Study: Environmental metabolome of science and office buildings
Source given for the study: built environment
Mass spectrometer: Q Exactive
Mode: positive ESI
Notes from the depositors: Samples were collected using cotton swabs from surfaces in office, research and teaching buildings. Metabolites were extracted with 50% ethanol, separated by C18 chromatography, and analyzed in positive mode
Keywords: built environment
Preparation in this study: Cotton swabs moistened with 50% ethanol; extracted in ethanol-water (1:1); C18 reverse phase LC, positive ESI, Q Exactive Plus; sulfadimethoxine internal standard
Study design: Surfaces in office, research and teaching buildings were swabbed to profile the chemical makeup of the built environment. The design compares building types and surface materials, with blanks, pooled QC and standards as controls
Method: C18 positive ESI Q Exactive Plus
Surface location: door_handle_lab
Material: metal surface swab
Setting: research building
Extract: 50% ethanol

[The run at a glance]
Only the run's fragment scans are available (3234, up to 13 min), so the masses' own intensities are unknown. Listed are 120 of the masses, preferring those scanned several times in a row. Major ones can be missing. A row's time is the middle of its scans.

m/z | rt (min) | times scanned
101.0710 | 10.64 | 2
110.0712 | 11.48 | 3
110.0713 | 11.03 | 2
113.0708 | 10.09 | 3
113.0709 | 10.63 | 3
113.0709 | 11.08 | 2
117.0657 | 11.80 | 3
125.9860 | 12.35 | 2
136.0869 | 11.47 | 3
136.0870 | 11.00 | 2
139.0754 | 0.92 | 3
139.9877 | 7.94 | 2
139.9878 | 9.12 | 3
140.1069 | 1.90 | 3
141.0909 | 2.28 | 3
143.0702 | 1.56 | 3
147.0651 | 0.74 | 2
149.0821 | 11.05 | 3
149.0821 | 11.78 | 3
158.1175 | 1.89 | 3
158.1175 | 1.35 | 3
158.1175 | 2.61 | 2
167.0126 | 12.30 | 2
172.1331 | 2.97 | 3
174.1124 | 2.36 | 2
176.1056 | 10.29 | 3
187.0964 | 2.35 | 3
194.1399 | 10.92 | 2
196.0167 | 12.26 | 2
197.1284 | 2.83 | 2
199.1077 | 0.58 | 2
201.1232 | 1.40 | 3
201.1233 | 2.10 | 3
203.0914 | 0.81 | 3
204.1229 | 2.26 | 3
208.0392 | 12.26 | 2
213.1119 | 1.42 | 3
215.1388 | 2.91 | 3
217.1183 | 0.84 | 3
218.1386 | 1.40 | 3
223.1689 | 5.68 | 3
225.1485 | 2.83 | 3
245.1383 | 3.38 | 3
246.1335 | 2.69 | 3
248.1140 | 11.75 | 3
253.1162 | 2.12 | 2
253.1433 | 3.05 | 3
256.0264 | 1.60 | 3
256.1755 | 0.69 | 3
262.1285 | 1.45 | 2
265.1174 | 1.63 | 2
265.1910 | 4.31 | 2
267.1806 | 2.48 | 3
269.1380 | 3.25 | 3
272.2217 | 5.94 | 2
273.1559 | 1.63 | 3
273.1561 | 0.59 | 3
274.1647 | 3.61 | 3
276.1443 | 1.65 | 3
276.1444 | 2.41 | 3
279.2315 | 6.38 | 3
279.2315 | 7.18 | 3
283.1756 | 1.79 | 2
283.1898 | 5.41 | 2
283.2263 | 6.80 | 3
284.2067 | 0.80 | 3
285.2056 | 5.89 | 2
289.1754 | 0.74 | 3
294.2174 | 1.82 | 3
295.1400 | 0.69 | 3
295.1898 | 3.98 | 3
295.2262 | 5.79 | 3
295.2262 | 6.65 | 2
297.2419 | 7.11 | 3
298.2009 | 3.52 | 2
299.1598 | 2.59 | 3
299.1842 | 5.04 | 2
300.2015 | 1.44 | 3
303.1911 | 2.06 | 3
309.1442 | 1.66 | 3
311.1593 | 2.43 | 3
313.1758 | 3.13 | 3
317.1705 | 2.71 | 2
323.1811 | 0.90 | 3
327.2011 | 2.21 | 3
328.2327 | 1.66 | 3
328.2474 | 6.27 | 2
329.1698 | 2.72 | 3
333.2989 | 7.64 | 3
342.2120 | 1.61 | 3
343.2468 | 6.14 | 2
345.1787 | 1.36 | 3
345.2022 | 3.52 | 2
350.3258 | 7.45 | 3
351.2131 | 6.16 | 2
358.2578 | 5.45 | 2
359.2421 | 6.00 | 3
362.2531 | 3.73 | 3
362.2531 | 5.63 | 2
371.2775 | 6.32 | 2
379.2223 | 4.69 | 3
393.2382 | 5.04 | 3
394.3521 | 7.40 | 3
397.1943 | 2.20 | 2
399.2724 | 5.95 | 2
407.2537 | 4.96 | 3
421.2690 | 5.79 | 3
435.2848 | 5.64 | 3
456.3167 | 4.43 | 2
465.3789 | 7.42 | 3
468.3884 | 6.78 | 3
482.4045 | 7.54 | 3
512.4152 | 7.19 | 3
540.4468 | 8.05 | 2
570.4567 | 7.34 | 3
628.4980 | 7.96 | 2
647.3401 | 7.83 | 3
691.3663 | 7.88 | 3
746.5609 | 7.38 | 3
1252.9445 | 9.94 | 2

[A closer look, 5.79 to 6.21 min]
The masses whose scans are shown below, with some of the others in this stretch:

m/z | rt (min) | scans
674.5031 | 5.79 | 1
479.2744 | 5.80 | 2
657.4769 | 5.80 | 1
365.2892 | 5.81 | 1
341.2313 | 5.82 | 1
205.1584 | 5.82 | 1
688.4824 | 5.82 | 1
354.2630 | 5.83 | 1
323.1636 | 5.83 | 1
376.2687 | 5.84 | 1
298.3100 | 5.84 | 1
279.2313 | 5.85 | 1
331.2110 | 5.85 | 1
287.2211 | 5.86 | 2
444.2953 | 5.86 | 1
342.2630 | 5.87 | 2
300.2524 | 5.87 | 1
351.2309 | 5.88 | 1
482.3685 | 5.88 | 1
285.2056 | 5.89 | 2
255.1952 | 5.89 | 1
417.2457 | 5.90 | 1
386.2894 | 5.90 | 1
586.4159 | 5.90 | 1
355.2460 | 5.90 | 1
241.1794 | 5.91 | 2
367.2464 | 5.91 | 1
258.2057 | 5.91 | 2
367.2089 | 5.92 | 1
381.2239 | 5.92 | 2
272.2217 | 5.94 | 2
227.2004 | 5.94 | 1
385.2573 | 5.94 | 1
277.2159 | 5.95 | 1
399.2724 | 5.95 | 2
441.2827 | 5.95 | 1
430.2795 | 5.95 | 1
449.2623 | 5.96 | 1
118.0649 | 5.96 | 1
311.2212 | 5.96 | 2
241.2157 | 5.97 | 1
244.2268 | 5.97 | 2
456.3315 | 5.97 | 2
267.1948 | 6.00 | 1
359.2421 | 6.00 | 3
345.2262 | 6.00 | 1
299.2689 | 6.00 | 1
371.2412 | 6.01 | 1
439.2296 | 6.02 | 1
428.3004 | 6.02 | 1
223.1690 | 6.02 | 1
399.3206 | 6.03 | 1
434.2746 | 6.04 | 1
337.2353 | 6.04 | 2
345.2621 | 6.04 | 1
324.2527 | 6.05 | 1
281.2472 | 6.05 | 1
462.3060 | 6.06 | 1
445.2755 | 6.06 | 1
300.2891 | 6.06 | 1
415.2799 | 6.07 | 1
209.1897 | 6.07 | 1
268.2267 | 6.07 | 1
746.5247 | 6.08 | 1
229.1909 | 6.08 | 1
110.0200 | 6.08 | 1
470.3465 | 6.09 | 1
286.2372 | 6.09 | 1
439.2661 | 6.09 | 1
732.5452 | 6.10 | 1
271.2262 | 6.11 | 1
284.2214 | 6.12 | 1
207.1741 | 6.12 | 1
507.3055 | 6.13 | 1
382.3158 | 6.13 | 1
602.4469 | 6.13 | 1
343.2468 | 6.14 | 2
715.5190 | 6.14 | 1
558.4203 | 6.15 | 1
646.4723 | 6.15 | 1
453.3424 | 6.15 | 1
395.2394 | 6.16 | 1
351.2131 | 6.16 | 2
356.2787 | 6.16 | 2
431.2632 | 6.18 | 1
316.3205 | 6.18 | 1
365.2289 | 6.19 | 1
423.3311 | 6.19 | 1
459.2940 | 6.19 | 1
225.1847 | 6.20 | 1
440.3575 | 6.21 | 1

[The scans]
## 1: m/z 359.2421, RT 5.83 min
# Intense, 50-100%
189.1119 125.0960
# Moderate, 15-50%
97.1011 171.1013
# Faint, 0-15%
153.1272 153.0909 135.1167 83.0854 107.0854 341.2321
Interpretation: Likely formula C19H34O6 ([M+H]+, ion C19H35O6+). Estimated probability 0.96.
Annotated peaks: 83.0854 = C6H11+; 97.1011 = C7H13+; 107.0854 = C8H11+; 125.0960 = C8H13O+; 135.1167 = C10H15+; 153.0909 = C9H13O2+; 153.1272 = C10H17O+; 171.1013 = C9H15O3+; 189.1119 = C9H17O4+; 341.2321 = C19H33O5+ loss of H2O

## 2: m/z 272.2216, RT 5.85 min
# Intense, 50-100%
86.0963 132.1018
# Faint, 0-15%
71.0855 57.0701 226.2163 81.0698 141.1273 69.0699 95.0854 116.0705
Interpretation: Likely formula C15H29NO3 ([M+H]+, ion C15H30NO3+). Estimated probability 0.98. Likely class: Carboxylic acids and derivatives.
Ranked candidates for C15H29NO3 [M+H]+: Leu-C9:0, CCCCCCCCC(=O)NC(CC(C)C)C(=O)O (in silico) (0.12); 4-methyl-2-(7-methyloctanoylamino)pentanoic acid, CC(C)CCCCCC(=O)NC(CC(C)C)C(=O)O (0.04); not listed (0.84)
Annotated peaks: 57.0701 = C4H9+; 69.0699 = C5H9+; 71.0855 = C5H11+; 81.0698 = C6H9+; 86.0963 = C5H12N+; 95.0854 = C7H11+; 132.1018 = C6H14NO2+; 141.1273 = C9H17O+; 226.2163 = C14H28NO+ loss of CH2O2

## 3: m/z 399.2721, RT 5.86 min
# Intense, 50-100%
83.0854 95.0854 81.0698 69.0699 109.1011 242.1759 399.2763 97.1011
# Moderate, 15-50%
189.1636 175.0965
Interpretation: Low-mass fragments fit 109.1011 C8H13+, 97.1011 C7H13+, 95.0854 C7H11+, 83.0854 C6H11+, 81.0698 C6H9+, 69.0699 C5H9+.

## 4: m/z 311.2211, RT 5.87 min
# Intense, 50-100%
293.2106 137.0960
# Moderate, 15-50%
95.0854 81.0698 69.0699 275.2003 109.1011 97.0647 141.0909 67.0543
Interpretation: Mass differences fit H2O to 293.2106, 2 H2O to 275.2003. Low-mass fragments fit 141.0909 C8H13O2+, 137.0960 C9H13O+, 109.1011 C8H13+, 97.0647 C6H9O+, 95.0854 C7H11+, 81.0698 C6H9+, 69.0699 C5H9+, 67.0543 C5H7+.

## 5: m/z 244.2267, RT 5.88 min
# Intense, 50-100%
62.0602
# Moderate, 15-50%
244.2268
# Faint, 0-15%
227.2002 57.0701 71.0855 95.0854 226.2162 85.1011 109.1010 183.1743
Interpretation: C14H29NO2, seen as [M+H]+. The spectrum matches N-lauroylethanolamine, CCCCCCCCCCCC(=O)NCCO (MSI level 2). Chain isomers are possible. Belongs to Organic nitrogen compounds > Organonitrogen compounds.
Annotated peaks: 57.0701 = C4H9+; 62.0602 = C2H8NO+; 71.0855 = C5H11+; 95.0854 = C7H11+; 109.1010 = C8H13+; 183.1743 = C12H23O+ loss of C2H7NO; 226.2162 = C14H28NO+ loss of H2O; 227.2002 = C14H27O2+ loss of NH3; 244.2268 = precursor

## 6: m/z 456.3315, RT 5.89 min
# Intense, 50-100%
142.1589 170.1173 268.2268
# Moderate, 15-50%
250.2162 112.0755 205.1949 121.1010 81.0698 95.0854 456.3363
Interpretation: Best ion formula, uncertain: C25H46NO6+. Estimated probability 0.83.
Annotated peaks: 81.0698 = C6H9+; 95.0854 = C7H11+; 112.0755 = C6H10NO+; 121.1010 = C9H13+; 142.1589 = C9H20N+; 170.1173 = C9H16NO2+; 205.1949 = C15H25+; 250.2162 = C16H28NO+; 268.2268 = C16H30NO2+; 456.3363 = precursor

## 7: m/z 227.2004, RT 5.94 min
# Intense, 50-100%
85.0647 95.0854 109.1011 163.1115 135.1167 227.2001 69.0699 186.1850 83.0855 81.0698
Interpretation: Appears at about the same time as scan 5, and together they fit one molecule, C14H29NO2, as [M+H]+ there and [M+H-NH3]+ here. That would make the ion C14H27O2+.
Annotated peaks: 69.0699 = C5H9+; 81.0698 = C6H9+; 83.0855 = C6H11+; 85.0647 = C5H9O+; 95.0854 = C7H11+; 109.1011 = C8H13+; 227.2001 = precursor

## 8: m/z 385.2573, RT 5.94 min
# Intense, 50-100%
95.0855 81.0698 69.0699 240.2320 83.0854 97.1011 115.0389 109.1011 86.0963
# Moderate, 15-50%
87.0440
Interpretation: Low-mass fragments fit 115.0389 C5H7O3+, 109.1011 C8H13+, 97.1011 C7H13+, 95.0855 C7H11+, 87.0440 C4H7O2+, 86.0963 C5H12N+, 83.0854 C6H11+, 81.0698 C6H9+, 69.0699 C5H9+.

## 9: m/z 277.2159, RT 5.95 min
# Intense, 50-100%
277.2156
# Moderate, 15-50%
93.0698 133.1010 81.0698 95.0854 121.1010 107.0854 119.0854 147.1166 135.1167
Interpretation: Ion formula C18H29O2+; adduct and structure open. Estimated probability 1.00. Likely class: Fatty Acyls.
Annotated peaks: 81.0698 = C6H9+; 93.0698 = C7H9+; 95.0854 = C7H11+; 107.0854 = C8H11+; 119.0854 = C9H11+; 121.1010 = C9H13+; 133.1010 = C10H13+; 135.1167 = C10H15+; 147.1166 = C11H15+; 277.2156 = precursor

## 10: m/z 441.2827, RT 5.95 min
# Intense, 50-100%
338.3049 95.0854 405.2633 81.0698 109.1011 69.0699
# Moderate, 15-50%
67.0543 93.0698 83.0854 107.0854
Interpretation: Low-mass fragments fit 109.1011 C8H13+, 107.0854 C8H11+, 95.0854 C7H11+, 93.0698 C7H9+, 83.0854 C6H11+, 81.0698 C6H9+, 69.0699 C5H9+, 67.0543 C5H7+.

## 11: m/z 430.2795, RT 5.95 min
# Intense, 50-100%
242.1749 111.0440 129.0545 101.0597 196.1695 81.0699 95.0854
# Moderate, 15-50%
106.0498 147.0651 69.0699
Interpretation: Likely formula C22H39NO7 ([M+H]+, ion C22H40NO7+). Estimated probability 0.93. Likely class: Carboxylic acids and derivatives.
Annotated peaks: 69.0699 = C5H9+; 81.0699 = C6H9+; 95.0854 = C7H11+; 101.0597 = C5H9O2+; 106.0498 = C3H8NO3+; 111.0440 = C6H7O2+; 129.0545 = C6H9O3+; 147.0651 = C6H11O4+; 196.1695 = C12H22NO+; 242.1749 = C13H24NO3+

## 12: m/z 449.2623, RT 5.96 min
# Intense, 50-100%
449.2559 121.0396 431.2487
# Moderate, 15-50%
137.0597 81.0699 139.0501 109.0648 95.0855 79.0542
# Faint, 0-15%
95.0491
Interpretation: Low-mass fragments fit 139.0501 C6H7N2O2+, 109.0648 C7H9O+, 95.0855 C7H11+, 95.0491 C6H7O+, 81.0699 C6H9+, 79.0542 C6H7+.

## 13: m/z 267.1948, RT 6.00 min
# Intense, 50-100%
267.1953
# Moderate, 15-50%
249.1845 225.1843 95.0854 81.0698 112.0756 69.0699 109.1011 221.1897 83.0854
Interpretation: Ion formula C16H27O3+; adduct and structure open. Estimated probability 0.99.
Annotated peaks: 69.0699 = C5H9+; 81.0698 = C6H9+; 83.0854 = C6H11+; 95.0854 = C7H11+; 109.1011 = C8H13+; 221.1897 = C15H25O+ loss of CH2O2; 225.1843 = C14H25O2+ loss of C2H2O; 249.1845 = C16H25O2+ loss of H2O; 267.1953 = precursor

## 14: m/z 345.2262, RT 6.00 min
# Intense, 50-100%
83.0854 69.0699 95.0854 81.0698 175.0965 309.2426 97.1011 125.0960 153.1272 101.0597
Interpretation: Low-mass fragments fit 153.1272 C10H17O+, 125.0960 C8H13O+, 101.0597 C5H9O2+, 97.1011 C7H13+, 95.0854 C7H11+, 83.0854 C6H11+, 81.0698 C6H9+, 69.0699 C5H9+.

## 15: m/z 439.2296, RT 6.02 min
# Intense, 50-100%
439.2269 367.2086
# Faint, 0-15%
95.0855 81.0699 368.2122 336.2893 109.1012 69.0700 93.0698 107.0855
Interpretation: Low-mass fragments fit 109.1012 C8H13+, 107.0855 C8H11+, 95.0855 C7H11+, 93.0698 C7H9+, 81.0699 C6H9+, 69.0700 C5H9+. Formula candidates: C27H35O3S+ 0.25; C21H36NaO8+ 0.16.

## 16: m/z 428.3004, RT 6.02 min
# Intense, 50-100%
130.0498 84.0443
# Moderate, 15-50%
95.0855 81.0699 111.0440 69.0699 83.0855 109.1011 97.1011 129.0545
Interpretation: Likely formula C23H41NO6 ([M+H]+, ion C23H42NO6+). Estimated probability 0.92.
Annotated peaks: 69.0699 = C5H9+; 81.0699 = C6H9+; 83.0855 = C6H11+; 84.0443 = C4H6NO+; 95.0855 = C7H11+; 97.1011 = C7H13+; 109.1011 = C8H13+; 111.0440 = C6H7O2+; 129.0545 = C6H9O3+; 130.0498 = C5H8NO3+

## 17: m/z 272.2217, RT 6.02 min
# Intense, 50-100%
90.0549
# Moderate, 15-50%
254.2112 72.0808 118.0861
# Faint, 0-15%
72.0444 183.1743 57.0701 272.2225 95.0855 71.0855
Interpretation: [M+H]+ of C15H29NO3; probably 3-(dodecanoylamino)propanoic acid, CCCCCCCCCCCC(=O)NCCC(=O)O or a near isomer. Estimated probability 0.70. Likely class: Fatty Acyls.
Annotated peaks: 57.0701 = C4H9+; 71.0855 = C5H11+; 72.0444 = C3H6NO+; 72.0808 = C4H10N+; 90.0549 = C3H8NO2+; 95.0855 = C7H11+; 118.0861 = C5H12NO2+; 183.1743 = C12H23O+ loss of C3H7NO2; 254.2112 = C15H28NO2+ loss of H2O; 272.2225 = precursor

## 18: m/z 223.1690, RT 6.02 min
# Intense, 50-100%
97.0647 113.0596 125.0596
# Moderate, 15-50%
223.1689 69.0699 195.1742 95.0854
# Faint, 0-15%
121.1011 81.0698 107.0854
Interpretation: Ion formula C14H23O2+; adduct and structure open. Estimated probability 0.98.
Annotated peaks: 69.0699 = C5H9+; 81.0698 = C6H9+; 95.0854 = C7H11+; 97.0647 = C6H9O+; 107.0854 = C8H11+; 113.0596 = C6H9O2+; 121.1011 = C9H13+; 125.0596 = C7H9O2+ loss of C7H14; 195.1742 = C13H23O+ loss of CO; 223.1689 = precursor

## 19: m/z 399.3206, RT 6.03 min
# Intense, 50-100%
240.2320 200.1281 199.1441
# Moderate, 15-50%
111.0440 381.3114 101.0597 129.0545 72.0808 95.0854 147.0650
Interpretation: Likely formula C22H42N2O4 ([M+H]+, ion C22H43N2O4+). Estimated probability 0.91.
Annotated peaks: 72.0808 = C4H10N+; 95.0854 = C7H11+; 101.0597 = C5H9O2+; 111.0440 = C6H7O2+; 129.0545 = C6H9O3+; 147.0650 = C6H11O4+; 199.1441 = C10H19N2O2+; 200.1281 = C10H18NO3+; 240.2320 = C15H30NO+; 381.3114 = C22H41N2O3+ loss of H2O

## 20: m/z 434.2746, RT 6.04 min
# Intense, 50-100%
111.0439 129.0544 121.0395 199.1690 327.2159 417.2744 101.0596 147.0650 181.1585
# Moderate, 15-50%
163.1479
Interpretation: Likely formula C21H36O8 ([M+NH4]+, ion C21H40NO8+). Estimated probability 0.97.
Annotated peaks: 101.0596 = C5H9O2+; 111.0439 = C6H7O2+; 129.0544 = C6H9O3+; 147.0650 = C6H11O4+; 163.1479 = C12H19+; 181.1585 = C12H21O+; 199.1690 = C12H23O2+; 327.2159 = C18H31O5+

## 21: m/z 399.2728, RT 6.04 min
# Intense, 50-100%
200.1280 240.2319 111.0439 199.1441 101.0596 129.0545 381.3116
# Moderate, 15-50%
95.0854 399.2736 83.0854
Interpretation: Low-mass fragments fit 129.0545 C6H9O3+, 111.0439 C6H7O2+, 101.0596 C5H9O2+, 95.0854 C7H11+, 83.0854 C6H11+.

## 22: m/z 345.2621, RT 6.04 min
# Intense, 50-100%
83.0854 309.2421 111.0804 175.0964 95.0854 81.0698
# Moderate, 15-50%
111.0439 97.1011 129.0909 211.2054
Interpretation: Mass differences fit 2 H2O to 309.2421. Low-mass fragments fit 129.0909 C7H13O2+, 111.0804 C7H11O+, 111.0439 C6H7O2+, 97.1011 C7H13+, 95.0854 C7H11+, 83.0854 C6H11+, 81.0698 C6H9+.

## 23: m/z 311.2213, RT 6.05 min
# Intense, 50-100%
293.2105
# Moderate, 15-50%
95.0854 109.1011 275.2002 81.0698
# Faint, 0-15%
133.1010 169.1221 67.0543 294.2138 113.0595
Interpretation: Ion formula C18H31O4+; adduct and structure open. Estimated probability 1.00.
Annotated peaks: 67.0543 = C5H7+; 81.0698 = C6H9+; 95.0854 = C7H11+; 109.1011 = C8H13+; 113.0595 = C6H9O2+; 133.1010 = C10H13+; 169.1221 = C10H17O2+; 275.2002 = C18H27O2+ loss of 2 H2O; 293.2105 = C18H29O3+ loss of H2O

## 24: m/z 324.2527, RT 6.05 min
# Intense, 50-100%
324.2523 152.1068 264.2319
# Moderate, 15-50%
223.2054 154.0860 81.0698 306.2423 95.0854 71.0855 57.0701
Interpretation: Ion formula C19H34NO3+; adduct and structure open. Estimated probability 0.97.
Annotated peaks: 57.0701 = C4H9+; 71.0855 = C5H11+; 81.0698 = C6H9+; 95.0854 = C7H11+; 152.1068 = C9H14NO+; 154.0860 = C8H12NO2+; 223.2054 = C15H27O+; 264.2319 = C17H30NO+ loss of C2H4O2; 306.2423 = C19H32NO2+ loss of H2O; 324.2523 = precursor

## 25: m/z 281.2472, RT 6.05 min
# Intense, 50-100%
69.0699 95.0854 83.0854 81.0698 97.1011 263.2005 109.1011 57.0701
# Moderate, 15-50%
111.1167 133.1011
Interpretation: Ion formula C18H33O2+; adduct and structure open. Estimated probability 1.00. Likely class: Fatty Acyls.
Annotated peaks: 57.0701 = C4H9+; 69.0699 = C5H9+; 81.0698 = C6H9+; 83.0854 = C6H11+; 95.0854 = C7H11+; 97.1011 = C7H13+; 109.1011 = C8H13+; 111.1167 = C8H15+; 133.1011 = C10H13+

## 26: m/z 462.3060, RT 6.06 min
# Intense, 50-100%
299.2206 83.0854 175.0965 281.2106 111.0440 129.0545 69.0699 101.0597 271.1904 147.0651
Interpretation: Best ion formula, uncertain: C23H44NO8+. Estimated probability 0.53.
Annotated peaks: 69.0699 = C5H9+; 83.0854 = C6H11+; 101.0597 = C5H9O2+; 111.0440 = C6H7O2+; 129.0545 = C6H9O3+; 147.0651 = C6H11O4+; 175.0965 = C8H15O4+; 271.1904 = C15H27O4+; 281.2106 = C17H29O3+; 299.2206 = C17H31O4+

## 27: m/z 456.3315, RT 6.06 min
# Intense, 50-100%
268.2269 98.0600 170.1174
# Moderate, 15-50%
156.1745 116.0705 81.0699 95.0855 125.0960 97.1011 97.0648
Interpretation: Best ion formula, uncertain: C25H46NO6+. Estimated probability 0.59.
Annotated peaks: 81.0699 = C6H9+; 95.0855 = C7H11+; 97.0648 = C6H9O+; 97.1011 = C7H13+; 98.0600 = C5H8NO+; 116.0705 = C5H10NO2+; 125.0960 = C8H13O+; 156.1745 = C10H22N+; 170.1174 = C9H16NO2+; 268.2269 = C16H30NO2+

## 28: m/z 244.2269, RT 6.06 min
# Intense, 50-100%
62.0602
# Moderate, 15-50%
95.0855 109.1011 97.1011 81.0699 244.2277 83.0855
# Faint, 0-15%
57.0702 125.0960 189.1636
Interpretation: Lipid: NAE 12:0 (C14H29NO2, [M+H]+).
Annotated peaks: 57.0702 = C4H9+; 62.0602 = C2H8NO+; 81.0699 = C6H9+; 83.0855 = C6H11+; 95.0855 = C7H11+; 97.1011 = C7H13+; 109.1011 = C8H13+; 125.0960 = C8H13O+; 244.2277 = precursor

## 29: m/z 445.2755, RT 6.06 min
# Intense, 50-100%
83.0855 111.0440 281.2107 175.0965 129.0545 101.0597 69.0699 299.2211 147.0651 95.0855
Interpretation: Low-mass fragments fit 147.0651 C6H11O4+, 129.0545 C6H9O3+, 111.0440 C6H7O2+, 101.0597 C5H9O2+, 95.0855 C7H11+, 83.0855 C6H11+, 69.0699 C5H9+.

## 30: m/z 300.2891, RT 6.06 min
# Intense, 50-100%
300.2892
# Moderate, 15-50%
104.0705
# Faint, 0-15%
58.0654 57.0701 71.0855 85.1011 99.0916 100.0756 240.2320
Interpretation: Ion formula C18H38NO2+; adduct and structure open. Estimated probability 1.00.
Ranked candidates: laurcetium, CCCCCCCCCCCC[N+](C)(C)CC(=O)OCC as [M]+ (0.06); carboxymethyl-dimethyl-tetradecylazanium, CCCCCCCCCCCCCC[N+](C)(C)CC(=O)O as [M+H]+ (0.04); not listed (0.90)
Annotated peaks: 57.0701 = C4H9+; 58.0654 = C3H8N+; 71.0855 = C5H11+; 85.1011 = C6H13+; 104.0705 = C4H10NO2+; 300.2892 = precursor

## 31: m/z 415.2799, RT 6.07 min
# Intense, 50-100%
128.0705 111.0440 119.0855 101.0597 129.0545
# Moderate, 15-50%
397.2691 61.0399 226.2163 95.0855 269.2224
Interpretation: Formula only (level 4): C21H38N2O6, [M+H]+.
Annotated peaks: 95.0855 = C7H11+; 101.0597 = C5H9O2+; 111.0440 = C6H7O2+; 119.0855 = C9H11+; 128.0705 = C6H10NO2+; 129.0545 = C6H9O3+; 226.2163 = C14H28NO+; 269.2224 = C15H29N2O2+; 397.2691 = C21H37N2O5+ loss of H2O

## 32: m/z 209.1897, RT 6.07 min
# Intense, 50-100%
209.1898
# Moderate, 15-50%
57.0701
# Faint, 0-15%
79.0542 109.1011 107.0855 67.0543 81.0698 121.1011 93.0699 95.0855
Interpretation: Ion formula C14H25O+; adduct and structure open. Estimated probability 1.00.
Annotated peaks: 57.0701 = C4H9+; 67.0543 = C5H7+; 79.0542 = C6H7+; 81.0698 = C6H9+; 93.0699 = C7H9+; 95.0855 = C7H11+; 107.0855 = C8H11+; 109.1011 = C8H13+; 121.1011 = C9H13+ loss of C5H12O; 209.1898 = precursor

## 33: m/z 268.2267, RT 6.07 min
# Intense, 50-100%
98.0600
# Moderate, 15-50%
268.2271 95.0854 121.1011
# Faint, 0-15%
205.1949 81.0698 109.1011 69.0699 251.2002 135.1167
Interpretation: Ion formula C16H30NO2+; adduct and structure open. Estimated probability 0.95.
Annotated peaks: 69.0699 = C5H9+; 81.0698 = C6H9+; 95.0854 = C7H11+; 98.0600 = C5H8NO+; 109.1011 = C8H13+; 121.1011 = C9H13+; 135.1167 = C10H15+; 205.1949 = C15H25+ loss of CH5NO2; 251.2002 = C16H27O2+ loss of NH3; 268.2271 = precursor

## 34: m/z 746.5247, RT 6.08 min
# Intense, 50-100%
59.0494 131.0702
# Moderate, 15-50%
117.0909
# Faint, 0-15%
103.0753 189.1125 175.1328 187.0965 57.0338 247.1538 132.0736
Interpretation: Likely formula C36H72O14 ([M+NH4]+, ion C36H76NO14+). Estimated probability 0.93. Likely class: Organooxygen compounds.
Ranked candidates for C36H72O14 [M+NH4]+: CC(O)COC(C)COC(C)COC(C)COC(C)COC(C)COC(C)COC(C)COC(C)COC(C)COC(C)COCCC(=O)O (0.16); not listed (0.84)
Annotated peaks: 57.0338 = C3H5O+; 59.0494 = C3H7O+; 103.0753 = C5H11O2+; 117.0909 = C6H13O2+; 131.0702 = C6H11O3+; 175.1328 = C9H19O3+; 187.0965 = C9H15O4+; 189.1125 = C9H17O4+; 247.1538 = C12H23O5+

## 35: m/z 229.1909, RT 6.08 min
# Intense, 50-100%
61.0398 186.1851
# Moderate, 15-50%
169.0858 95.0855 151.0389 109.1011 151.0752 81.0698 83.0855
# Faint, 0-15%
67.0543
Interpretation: Best ion formula, uncertain: C12H25N2O2+. Estimated probability 0.57.
Ranked candidates for C12H24N2O2 [M+H]+: N-carbamoylundecanamide, CCCCCCCCCCC(=O)NC(N)=O (0.10); not listed (0.90)
Annotated peaks: 67.0543 = C5H7+; 81.0698 = C6H9+; 83.0855 = C6H11+; 95.0855 = C7H11+; 109.1011 = C8H13+; 186.1851 = C11H24NO+ loss of HNCO

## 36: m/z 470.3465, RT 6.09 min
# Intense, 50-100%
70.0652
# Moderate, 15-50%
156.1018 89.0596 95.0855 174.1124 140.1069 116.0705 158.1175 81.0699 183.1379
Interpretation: Best ion formula, uncertain: C26H48NO6+. Estimated probability 0.57.
Annotated peaks: 70.0652 = C4H8N+; 81.0699 = C6H9+; 95.0855 = C7H11+; 116.0705 = C5H10NO2+; 140.1069 = C8H14NO+; 156.1018 = C8H14NO2+; 158.1175 = C8H16NO2+; 174.1124 = C8H16NO3+; 183.1379 = C11H19O2+

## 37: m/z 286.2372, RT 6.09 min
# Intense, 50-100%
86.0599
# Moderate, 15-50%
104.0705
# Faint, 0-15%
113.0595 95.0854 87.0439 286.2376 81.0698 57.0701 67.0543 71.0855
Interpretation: Ion formula C16H32NO3+; adduct and structure open. Estimated probability 1.00. Likely class: Carboxylic acids and derivatives.
Annotated peaks: 57.0701 = C4H9+; 67.0543 = C5H7+; 71.0855 = C5H11+; 81.0698 = C6H9+; 86.0599 = C4H8NO+; 87.0439 = C4H7O2+; 95.0854 = C7H11+; 104.0705 = C4H10NO2+; 113.0595 = C6H9O2+; 286.2376 = precursor

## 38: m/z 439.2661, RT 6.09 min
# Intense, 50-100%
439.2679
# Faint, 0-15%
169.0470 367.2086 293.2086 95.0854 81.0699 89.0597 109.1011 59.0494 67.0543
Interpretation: Mass differences fit C6H10O4 to 293.2086. Low-mass fragments fit 109.1011 C8H13+, 95.0854 C7H11+, 89.0597 C4H9O2+, 81.0699 C6H9+, 67.0543 C5H7+, 59.0494 C3H7O+.

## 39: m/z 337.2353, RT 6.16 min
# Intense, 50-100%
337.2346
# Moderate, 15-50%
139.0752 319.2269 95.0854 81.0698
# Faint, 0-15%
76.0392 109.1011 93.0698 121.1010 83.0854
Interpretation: Low-mass fragments fit 121.1010 C9H13+, 109.1011 C8H13+, 95.0854 C7H11+, 93.0698 C7H9+, 83.0854 C6H11+, 81.0698 C6H9+, 76.0392 C2H6NO2+.

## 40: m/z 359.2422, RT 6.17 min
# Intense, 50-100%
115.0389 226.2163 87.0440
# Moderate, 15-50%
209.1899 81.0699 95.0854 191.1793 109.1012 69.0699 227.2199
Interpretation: Likely formula C19H34O6 ([M+H]+, ion C19H35O6+). This scan alone may not settle the call. Estimated probability 0.85.
Annotated peaks: 69.0699 = C5H9+; 81.0699 = C6H9+; 87.0440 = C4H7O2+; 95.0854 = C7H11+; 109.1012 = C8H13+; 115.0389 = C5H7O3+; 191.1793 = C14H23+; 209.1899 = C14H25O+

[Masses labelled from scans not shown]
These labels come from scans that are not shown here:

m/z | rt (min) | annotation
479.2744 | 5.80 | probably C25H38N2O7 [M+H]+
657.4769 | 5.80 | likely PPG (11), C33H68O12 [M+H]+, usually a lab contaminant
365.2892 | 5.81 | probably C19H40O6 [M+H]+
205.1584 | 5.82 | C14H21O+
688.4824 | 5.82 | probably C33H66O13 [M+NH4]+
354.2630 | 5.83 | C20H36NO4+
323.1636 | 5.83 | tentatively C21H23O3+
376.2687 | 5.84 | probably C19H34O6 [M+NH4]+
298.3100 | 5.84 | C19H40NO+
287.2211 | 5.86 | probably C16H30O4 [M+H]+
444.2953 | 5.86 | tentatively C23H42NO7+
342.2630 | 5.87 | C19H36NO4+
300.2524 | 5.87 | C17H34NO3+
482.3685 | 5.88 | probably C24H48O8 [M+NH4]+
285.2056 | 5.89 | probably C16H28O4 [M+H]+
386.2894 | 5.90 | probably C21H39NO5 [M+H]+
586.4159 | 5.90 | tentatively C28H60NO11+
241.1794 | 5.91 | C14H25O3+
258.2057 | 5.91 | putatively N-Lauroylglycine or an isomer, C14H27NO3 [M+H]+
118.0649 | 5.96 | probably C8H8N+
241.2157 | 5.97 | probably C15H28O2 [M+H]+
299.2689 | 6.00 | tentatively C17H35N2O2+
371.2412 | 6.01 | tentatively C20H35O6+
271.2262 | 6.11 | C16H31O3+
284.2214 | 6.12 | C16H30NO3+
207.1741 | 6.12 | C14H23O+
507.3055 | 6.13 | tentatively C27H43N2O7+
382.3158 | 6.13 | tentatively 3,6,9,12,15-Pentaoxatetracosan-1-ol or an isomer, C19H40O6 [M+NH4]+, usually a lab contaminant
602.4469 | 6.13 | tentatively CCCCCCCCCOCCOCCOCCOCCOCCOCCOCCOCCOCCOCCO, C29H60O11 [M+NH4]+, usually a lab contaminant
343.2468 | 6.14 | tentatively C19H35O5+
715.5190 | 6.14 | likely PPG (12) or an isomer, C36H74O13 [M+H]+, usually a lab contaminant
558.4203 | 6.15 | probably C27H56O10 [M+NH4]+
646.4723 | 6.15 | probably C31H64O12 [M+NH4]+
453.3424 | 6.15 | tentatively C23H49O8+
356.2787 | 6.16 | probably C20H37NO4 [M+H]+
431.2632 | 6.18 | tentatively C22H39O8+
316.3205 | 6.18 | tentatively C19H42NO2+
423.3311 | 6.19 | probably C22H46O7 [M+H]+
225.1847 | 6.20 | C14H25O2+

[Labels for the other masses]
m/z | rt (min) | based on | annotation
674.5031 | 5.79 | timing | probably [M+NH4]+ of the molecule that gives 657.4769 (likely PPG (11)), usually a lab contaminant
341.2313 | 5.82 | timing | probably [M+H-H2O]+ of the molecule that gives 376.2687 (C19H34O6)
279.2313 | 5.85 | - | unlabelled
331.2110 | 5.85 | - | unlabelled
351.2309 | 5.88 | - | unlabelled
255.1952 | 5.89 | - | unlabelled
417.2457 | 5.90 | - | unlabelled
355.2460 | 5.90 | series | likely a PEG-type polymer or detergent, one of a series with steps of C2H4O
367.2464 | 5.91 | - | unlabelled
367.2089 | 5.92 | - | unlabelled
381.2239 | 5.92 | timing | probably [M+Na]+ of the molecule that gives 359.2421 (C19H34O6)
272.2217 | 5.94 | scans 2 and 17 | likely 3-(dodecanoylamino)propanoic acid or an isomer, C15H29NO3 [M+H]+
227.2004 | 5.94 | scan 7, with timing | probably [M+H-NH3]+ of the molecule that gives 244.2268 (putatively N-lauroylethanolamine or an isomer)
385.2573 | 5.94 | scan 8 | unlabelled
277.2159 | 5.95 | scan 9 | C18H29O2+
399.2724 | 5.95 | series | likely a PEG-type polymer or detergent, one of a series with steps of C2H4O
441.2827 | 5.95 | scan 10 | unlabelled
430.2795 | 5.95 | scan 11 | probably C22H39NO7 [M+H]+
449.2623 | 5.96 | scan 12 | unlabelled
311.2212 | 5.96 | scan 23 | C18H31O4+, in a PEG-type series, so probably a contaminant
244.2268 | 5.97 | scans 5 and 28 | putatively N-lauroylethanolamine or an isomer, C14H29NO2 [M+H]+
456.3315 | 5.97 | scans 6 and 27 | tentatively C25H46NO6+
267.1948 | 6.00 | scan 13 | C16H27O3+, in a PEG-type series, so probably a contaminant
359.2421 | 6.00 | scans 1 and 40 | probably C19H34O6 [M+H]+
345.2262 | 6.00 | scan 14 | unlabelled
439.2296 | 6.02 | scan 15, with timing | probably [M+Na]+ of the molecule that gives 434.2746 (C21H36O8)
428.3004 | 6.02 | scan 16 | probably C23H41NO6 [M+H]+
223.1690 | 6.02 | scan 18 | C14H23O2+
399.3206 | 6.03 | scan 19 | probably C22H42N2O4 [M+H]+
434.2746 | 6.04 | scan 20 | probably C21H36O8 [M+NH4]+
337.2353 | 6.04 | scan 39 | unlabelled
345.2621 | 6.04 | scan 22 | unlabelled
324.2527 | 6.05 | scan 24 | C19H34NO3+
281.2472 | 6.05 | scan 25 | C18H33O2+
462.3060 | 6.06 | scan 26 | tentatively C23H44NO8+
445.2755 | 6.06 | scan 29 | unlabelled
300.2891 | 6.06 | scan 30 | C18H38NO2+
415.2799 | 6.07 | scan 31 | probably C21H38N2O6 [M+H]+
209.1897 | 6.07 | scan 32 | C14H25O+
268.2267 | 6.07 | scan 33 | C16H30NO2+
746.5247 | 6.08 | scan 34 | probably C36H72O14 [M+NH4]+
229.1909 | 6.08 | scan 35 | tentatively C12H25N2O2+
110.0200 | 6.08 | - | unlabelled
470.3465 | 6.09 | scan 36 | tentatively C26H48NO6+
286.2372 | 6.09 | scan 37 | C16H32NO3+
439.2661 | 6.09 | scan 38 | unlabelled
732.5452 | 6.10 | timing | probably [M+NH4]+ of the molecule that gives 715.5190 (likely PPG (12) or an isomer), usually a lab contaminant
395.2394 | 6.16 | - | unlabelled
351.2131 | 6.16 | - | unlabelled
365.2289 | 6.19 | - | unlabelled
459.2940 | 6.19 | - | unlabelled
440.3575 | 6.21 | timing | probably [M+NH4]+ of the molecule that gives 423.3311 (C22H46O7)

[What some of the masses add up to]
- At 5.80 min, 2 masses probably come from one molecule, likely PPG (11) (C33H68O12), usually a lab contaminant: 657.4769 [M+H]+ and 674.5031 [M+NH4]+.
- At 5.84 min, 2 masses probably come from one molecule, C19H34O6: 376.2687 [M+NH4]+ and 341.2313 [M+H-H2O]+.
- At 5.97 min, 2 masses probably come from one molecule, putatively N-lauroylethanolamine or an isomer (C14H29NO2): 244.2268 [M+H]+ and 227.2004 [M+H-NH3]+.
- At 6.00 min, 2 masses probably come from one molecule, C19H34O6: 359.2421 [M+H]+ and 381.2239 [M+Na]+.
- At 6.04 min, 2 masses probably come from one molecule, C21H36O8: 434.2746 [M+NH4]+ and 439.2296 [M+Na]+.
- At 6.14 min, 2 masses probably come from one molecule, likely PPG (12) or an isomer (C36H74O13), usually a lab contaminant: 715.5190 [M+H]+ and 732.5452 [M+NH4]+.
- At 6.19 min, 2 masses probably come from one molecule, C22H46O7: 423.3311 [M+H]+ and 440.3575 [M+NH4]+.